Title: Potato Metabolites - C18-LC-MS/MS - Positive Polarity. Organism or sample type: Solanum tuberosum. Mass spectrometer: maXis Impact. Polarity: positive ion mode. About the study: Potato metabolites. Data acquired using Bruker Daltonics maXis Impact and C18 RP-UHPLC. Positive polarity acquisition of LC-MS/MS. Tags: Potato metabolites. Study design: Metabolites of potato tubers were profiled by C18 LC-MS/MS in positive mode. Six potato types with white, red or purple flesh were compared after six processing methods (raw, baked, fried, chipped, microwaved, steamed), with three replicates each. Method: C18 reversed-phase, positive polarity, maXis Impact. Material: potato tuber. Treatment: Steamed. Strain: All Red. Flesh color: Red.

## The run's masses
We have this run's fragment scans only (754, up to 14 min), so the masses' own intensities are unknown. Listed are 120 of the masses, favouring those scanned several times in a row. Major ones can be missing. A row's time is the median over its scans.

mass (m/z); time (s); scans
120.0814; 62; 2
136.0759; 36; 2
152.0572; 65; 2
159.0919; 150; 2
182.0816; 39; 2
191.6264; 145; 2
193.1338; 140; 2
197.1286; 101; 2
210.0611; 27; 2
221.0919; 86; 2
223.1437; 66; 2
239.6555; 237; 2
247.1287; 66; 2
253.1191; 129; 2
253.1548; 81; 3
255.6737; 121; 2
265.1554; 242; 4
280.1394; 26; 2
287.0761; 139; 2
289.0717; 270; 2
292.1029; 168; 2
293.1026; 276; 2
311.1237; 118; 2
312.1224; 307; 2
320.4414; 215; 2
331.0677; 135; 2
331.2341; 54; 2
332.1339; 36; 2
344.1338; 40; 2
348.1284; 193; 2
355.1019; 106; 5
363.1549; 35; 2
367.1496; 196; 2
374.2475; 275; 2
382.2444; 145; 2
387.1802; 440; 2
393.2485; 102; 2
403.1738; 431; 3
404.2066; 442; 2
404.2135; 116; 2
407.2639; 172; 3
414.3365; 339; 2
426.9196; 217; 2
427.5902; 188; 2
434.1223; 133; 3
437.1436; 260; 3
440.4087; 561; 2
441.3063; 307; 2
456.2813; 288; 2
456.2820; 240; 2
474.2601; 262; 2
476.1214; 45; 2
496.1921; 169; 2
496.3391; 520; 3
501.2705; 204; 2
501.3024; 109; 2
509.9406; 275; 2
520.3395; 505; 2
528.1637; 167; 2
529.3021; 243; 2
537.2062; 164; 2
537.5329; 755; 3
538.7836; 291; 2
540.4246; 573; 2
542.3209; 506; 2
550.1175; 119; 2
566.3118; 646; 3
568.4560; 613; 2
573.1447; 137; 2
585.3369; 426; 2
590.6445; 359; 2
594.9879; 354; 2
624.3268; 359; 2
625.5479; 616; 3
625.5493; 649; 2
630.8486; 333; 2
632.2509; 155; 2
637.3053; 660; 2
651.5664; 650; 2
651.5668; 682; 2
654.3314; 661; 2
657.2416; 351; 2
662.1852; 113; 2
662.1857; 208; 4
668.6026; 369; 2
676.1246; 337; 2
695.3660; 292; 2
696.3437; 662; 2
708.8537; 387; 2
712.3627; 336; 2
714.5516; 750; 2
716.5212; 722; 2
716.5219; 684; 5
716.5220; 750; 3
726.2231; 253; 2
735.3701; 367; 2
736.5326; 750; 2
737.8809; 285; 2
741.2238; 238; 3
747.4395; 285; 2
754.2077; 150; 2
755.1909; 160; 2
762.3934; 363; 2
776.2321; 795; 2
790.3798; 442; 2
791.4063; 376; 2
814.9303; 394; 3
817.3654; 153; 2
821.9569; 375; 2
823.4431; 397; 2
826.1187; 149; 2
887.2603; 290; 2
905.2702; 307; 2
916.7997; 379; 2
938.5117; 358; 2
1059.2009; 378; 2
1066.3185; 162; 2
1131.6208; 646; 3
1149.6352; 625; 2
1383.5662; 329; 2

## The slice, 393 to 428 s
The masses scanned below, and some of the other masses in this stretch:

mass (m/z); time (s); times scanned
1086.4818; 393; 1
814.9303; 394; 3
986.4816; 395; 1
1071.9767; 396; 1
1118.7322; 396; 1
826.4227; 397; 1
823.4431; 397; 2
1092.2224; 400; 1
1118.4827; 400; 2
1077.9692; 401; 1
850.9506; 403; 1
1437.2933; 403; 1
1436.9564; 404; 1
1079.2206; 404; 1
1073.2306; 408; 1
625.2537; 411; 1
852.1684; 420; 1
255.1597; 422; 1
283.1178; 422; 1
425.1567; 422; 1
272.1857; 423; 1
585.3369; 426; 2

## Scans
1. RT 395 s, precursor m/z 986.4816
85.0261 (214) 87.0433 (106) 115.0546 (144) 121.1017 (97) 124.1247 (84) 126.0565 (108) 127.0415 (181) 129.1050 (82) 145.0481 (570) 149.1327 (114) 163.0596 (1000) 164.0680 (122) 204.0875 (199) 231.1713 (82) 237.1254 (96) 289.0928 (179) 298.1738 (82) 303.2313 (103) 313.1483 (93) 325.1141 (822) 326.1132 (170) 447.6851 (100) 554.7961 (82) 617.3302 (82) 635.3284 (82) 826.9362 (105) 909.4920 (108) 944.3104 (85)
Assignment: Fragments with one fitting formula: 149.1327 C11H17+, 121.1017 C9H13+, 115.0546 C9H7+, 87.0433 C4H7O2+. No formula scored well. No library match.

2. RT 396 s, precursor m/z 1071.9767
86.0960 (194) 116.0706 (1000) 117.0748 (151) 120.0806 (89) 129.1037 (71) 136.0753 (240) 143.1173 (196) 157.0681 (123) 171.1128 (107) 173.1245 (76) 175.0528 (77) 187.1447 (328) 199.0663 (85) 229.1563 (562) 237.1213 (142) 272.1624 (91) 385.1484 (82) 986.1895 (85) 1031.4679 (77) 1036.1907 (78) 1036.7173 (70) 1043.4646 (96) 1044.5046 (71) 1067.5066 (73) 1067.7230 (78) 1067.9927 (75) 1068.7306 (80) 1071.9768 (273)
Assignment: Fragments with one fitting formula: 116.0706 C5H10NO2+, 86.0960 C5H12N+. Often a marker: 86.0960 (leucine or isoleucine immonium); isomers are possible. No formula scored well. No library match.

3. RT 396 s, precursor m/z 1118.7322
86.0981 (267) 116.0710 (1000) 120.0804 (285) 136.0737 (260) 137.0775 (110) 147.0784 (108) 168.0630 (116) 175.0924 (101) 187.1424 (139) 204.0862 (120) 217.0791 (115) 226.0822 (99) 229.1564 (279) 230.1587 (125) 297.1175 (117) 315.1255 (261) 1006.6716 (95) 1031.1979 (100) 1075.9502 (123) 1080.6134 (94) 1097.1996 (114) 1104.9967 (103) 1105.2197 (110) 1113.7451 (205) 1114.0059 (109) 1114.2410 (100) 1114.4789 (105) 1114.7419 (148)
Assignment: [M+NH4]+ of C54H92N12O12; a weak lead is Permetin A, CCC(C)C1CC(=O)NC(CCN)C(=O)NC(C(C)CC)C(=O)NC(CCN)C(=O)NC(Cc2ccccc2)C(=O)NC(CC(C)C)C(=O)NC(CCN)C(=O)NC(C(C)C)C(=O)NC(CC(C)C)C(=O)NC(CO)C(=O)O1 or something close to it.
Peak assignments:
- m/z 229.1564 C14H19N3+•
- m/z 204.0862 C8H14NO5+
- m/z 147.0784 C8H9N3+•
- m/z 116.0710 C5H10NO2+
Ranked candidates for C54H92N12O12 [M+NH4]+:
- 0.09 Permetin A, CCC(C)C1CC(=O)NC(CCN)C(=O)NC(C(C)CC)C(=O)NC(CCN)C(=O)NC(Cc2ccccc2)C(=O)NC(CC(C)C)C(=O)NC(CCN)C(=O)NC(C(C)C)C(=O)NC(CC(C)C)C(=O)NC(CO)C(=O)O1
- 0.07 CCC(C)C1NC(=O)C(C(C)N)NC(=O)CC(C(C)C)OC(=O)C(C(C)O)NC(=O)C(CC(C)C)NC(=O)C(C(C)C)NC(=O)C(C(C)N)NC(=O)C(CC(C)C)NC(=O)C(Cc2ccccc2)NC(=O)C(C(C)N)NC1=O
- 0.03 CCC(C)C1NC(=O)C(CCN)NC(=O)CC(C(C)C)OC(=O)C(C(C)O)NC(=O)C(CC(C)C)NC(=O)C(C(C)C)NC(=O)C(CCN)NC(=O)C(CC(C)C)NC(=O)C(Cc2ccccc2)NC(=O)C(CCN)NC1=O
- 0.81 other

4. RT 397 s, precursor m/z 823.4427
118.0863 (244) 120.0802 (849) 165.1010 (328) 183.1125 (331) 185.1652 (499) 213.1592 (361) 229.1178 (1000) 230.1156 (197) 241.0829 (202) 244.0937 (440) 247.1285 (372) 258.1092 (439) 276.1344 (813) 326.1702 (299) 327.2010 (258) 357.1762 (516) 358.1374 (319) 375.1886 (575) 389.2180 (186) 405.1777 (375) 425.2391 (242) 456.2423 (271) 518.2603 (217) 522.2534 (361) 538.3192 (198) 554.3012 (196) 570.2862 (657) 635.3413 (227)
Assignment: Fragments with one fitting formula: 118.0863 C5H12NO2+. No formula scored well. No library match.

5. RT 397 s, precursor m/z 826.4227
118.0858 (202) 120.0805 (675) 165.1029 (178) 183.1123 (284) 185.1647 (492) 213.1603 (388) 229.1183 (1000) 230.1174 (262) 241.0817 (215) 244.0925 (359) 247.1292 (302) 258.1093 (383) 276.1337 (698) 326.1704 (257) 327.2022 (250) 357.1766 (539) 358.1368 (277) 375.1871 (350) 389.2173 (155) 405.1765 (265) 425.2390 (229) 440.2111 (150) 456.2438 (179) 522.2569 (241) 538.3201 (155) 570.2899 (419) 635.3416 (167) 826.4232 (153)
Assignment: Fragments with one fitting formula: 118.0858 C5H12NO2+. No formula scored well. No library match.

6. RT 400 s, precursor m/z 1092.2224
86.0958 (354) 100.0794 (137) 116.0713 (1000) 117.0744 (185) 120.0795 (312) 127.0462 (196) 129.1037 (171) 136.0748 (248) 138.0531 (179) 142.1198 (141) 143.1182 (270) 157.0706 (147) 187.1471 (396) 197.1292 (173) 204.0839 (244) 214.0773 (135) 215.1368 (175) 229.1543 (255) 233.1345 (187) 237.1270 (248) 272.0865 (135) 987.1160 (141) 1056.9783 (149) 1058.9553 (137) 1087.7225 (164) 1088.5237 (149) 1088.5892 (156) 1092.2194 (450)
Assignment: Fragments with one fitting formula: 143.1182 C7H15N2O+, 116.0713 C5H10NO2+, 86.0958 C5H12N+. Often a marker: 86.0958 (leucine or isoleucine immonium); isomers are possible. No formula scored well. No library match.

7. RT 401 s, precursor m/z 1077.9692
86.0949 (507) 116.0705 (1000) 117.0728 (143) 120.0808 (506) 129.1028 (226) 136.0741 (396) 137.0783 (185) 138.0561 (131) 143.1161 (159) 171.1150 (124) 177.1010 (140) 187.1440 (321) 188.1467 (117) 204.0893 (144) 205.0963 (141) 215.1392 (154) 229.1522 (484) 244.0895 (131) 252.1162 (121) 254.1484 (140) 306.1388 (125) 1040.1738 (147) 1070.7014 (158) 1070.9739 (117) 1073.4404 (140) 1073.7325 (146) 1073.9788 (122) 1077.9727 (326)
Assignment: Fragments with one fitting formula: 116.0705 C5H10NO2+. No formula scored well. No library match.

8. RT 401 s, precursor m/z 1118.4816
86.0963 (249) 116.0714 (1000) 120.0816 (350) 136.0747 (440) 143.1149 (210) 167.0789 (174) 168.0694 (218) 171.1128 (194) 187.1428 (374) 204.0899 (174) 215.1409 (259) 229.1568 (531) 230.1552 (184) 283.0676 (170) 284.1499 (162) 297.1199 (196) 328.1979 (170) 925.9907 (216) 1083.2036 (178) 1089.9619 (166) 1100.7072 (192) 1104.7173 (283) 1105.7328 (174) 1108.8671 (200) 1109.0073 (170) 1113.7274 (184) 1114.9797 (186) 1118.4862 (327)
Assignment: Fragments with one fitting formula: 116.0714 C5H10NO2+, 86.0963 C5H12N+. Often a marker: 86.0963 (leucine or isoleucine immonium); isomers are possible. No formula scored well. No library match.

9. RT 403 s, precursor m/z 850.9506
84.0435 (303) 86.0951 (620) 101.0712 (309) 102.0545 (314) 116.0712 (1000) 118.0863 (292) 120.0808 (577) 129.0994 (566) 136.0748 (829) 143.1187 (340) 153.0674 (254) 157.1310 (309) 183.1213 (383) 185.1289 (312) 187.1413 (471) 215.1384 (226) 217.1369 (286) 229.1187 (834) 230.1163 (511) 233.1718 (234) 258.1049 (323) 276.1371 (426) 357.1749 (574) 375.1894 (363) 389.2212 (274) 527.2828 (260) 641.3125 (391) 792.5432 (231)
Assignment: Fragments with one fitting formula: 143.1187 C7H15N2O+, 118.0863 C5H12NO2+, 116.0712 C5H10NO2+, 102.0545 C4H8NO2+, 101.0712 C4H9N2O+. No formula scored well. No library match.

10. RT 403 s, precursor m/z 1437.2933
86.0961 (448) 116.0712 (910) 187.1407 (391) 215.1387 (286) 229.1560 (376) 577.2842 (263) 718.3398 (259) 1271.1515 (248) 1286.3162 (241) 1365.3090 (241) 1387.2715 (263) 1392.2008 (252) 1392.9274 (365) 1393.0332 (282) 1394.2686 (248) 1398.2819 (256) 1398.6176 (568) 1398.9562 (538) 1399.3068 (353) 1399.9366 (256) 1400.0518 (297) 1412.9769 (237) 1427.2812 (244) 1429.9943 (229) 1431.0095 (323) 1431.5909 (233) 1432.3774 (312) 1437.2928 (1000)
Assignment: Fragments with one fitting formula: 116.0712 C5H10NO2+, 86.0961 C5H12N+. Often a marker: 86.0961 (leucine or isoleucine immonium); isomers are possible. No formula scored well. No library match.

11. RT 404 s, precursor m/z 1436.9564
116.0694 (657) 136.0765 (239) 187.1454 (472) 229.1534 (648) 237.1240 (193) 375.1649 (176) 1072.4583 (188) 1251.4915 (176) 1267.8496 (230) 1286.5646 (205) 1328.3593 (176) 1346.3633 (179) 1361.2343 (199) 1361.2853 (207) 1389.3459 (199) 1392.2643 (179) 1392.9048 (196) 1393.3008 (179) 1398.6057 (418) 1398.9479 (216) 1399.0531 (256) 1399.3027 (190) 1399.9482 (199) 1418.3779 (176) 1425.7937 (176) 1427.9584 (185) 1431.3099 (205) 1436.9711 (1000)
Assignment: Fragments with one fitting formula: 136.0765 C8H10NO+, 116.0694 C5H10NO2+. Often a marker: 136.0765 (tyrosine immonium); isomers are possible. No formula scored well. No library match.

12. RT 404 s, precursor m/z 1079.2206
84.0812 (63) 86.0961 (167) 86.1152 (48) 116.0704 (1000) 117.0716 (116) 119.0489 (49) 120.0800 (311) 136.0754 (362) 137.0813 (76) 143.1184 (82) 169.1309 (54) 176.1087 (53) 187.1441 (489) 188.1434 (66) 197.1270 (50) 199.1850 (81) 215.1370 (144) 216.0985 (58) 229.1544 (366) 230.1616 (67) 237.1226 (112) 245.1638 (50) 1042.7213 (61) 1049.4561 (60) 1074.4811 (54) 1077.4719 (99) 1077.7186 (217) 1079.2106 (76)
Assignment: Fragments with one fitting formula: 143.1184 C7H15N2O+, 116.0704 C5H10NO2+, 86.0961 C5H12N+, 84.0812 C5H10N+. Often a marker: 86.0961 (leucine or isoleucine immonium); isomers are possible. No formula scored well. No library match.

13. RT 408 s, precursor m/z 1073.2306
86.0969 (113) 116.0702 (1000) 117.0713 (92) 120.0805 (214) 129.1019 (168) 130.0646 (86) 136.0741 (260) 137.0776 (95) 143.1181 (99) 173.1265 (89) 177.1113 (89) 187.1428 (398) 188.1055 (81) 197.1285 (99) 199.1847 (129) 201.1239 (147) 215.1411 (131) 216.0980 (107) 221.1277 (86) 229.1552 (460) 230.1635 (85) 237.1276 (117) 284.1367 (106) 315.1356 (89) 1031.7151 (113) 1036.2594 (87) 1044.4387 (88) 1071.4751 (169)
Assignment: Fragments with one fitting formula: 143.1181 C7H15N2O+, 130.0646 C9H8N+, 116.0702 C5H10NO2+, 86.0969 C5H12N+. No formula scored well. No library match.

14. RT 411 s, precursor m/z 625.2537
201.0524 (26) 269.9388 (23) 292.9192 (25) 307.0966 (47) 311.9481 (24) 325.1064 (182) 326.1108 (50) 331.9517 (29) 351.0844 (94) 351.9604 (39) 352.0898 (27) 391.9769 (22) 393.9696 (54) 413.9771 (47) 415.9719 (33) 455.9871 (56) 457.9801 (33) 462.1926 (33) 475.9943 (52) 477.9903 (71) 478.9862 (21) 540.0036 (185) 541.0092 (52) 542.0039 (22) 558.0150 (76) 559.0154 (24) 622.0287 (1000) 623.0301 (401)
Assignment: Composition C36H37N2O8+; not identified further. Much of the strong signal is not assigned to this ion.

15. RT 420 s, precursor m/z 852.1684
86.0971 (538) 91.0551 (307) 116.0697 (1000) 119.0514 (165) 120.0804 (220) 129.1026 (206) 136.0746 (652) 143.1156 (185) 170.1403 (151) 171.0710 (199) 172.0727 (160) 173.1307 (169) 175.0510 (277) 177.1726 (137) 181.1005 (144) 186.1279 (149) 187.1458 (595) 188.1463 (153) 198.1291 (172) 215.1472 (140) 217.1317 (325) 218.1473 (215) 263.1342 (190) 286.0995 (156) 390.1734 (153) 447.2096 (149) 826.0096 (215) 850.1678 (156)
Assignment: Fragments with one fitting formula: 116.0697 C5H10NO2+, 91.0551 C7H7+, 86.0971 C5H12N+. Often a marker: 91.0551 (benzyl or tropylium), 86.0971 (leucine or isoleucine immonium); isomers are possible. No formula scored well. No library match.

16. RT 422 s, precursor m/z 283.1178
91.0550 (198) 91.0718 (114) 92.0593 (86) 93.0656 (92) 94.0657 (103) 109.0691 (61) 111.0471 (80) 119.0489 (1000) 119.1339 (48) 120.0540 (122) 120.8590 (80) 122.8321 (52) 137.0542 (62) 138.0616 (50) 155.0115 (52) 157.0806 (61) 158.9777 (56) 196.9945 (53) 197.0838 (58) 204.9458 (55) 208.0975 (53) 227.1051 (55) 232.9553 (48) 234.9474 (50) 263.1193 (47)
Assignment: Ion C14H19O6+, likely [M+H]+ of C14H18O6; structure open. This scan alone may not settle the call.
Peak assignments:
- m/z 119.0489 C8H7O+
- m/z 91.0550 C7H7+

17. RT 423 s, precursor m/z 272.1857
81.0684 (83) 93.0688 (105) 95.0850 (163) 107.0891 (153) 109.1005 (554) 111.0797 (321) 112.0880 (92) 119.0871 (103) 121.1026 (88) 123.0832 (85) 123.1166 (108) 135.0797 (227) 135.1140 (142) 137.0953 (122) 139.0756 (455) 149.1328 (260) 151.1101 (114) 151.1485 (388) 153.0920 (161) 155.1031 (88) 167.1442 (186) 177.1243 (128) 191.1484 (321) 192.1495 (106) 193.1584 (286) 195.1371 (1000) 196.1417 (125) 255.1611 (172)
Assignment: Tentative composition C14H26NO4+. Another ion of the same compound would help confirm this.
Peak assignments:
- m/z 195.1371 C12H19O2+ (loss of C2H7NO2)
- m/z 193.1584 C13H21O+ (loss of CH5NO3)
- m/z 151.1485 C11H19+
- m/z 149.1328 C11H17+
- m/z 139.0756 C8H11O2+
- m/z 137.0953 C9H13O+
- m/z 135.0797 C9H11O+
- m/z 123.1166 C9H15+
- m/z 111.0797 C7H11O+
- m/z 109.1005 C8H13+
- m/z 95.0850 C7H11+
- m/z 93.0688 C7H9+

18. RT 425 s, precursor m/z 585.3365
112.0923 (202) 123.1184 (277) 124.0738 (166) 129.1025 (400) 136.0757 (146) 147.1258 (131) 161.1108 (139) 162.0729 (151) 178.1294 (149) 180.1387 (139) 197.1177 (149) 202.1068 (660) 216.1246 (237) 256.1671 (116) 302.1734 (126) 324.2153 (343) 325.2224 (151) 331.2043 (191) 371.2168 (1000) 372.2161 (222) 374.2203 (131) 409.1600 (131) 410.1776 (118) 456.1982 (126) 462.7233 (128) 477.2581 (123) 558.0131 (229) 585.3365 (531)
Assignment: No formula scored well. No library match.

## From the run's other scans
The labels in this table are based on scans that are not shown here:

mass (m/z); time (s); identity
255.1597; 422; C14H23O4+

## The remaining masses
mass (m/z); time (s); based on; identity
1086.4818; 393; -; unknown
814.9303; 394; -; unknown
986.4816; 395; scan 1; unknown
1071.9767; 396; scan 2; unknown
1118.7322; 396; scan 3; tentatively Permetin A or an isomer, C54H92N12O12 [M+NH4]+
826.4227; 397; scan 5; unknown
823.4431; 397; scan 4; unknown
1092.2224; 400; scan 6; unknown
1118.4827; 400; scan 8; unknown
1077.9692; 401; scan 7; unknown
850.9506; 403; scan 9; unknown
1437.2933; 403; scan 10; unknown
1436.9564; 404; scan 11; unknown
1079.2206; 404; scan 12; unknown
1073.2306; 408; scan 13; unknown
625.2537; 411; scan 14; probably C36H37N2O8+ (the spectrum may be mixed)
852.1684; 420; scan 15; unknown
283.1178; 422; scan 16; probably C14H18O6 [M+H]+
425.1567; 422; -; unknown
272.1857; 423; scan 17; tentatively C14H26NO4+
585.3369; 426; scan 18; unknown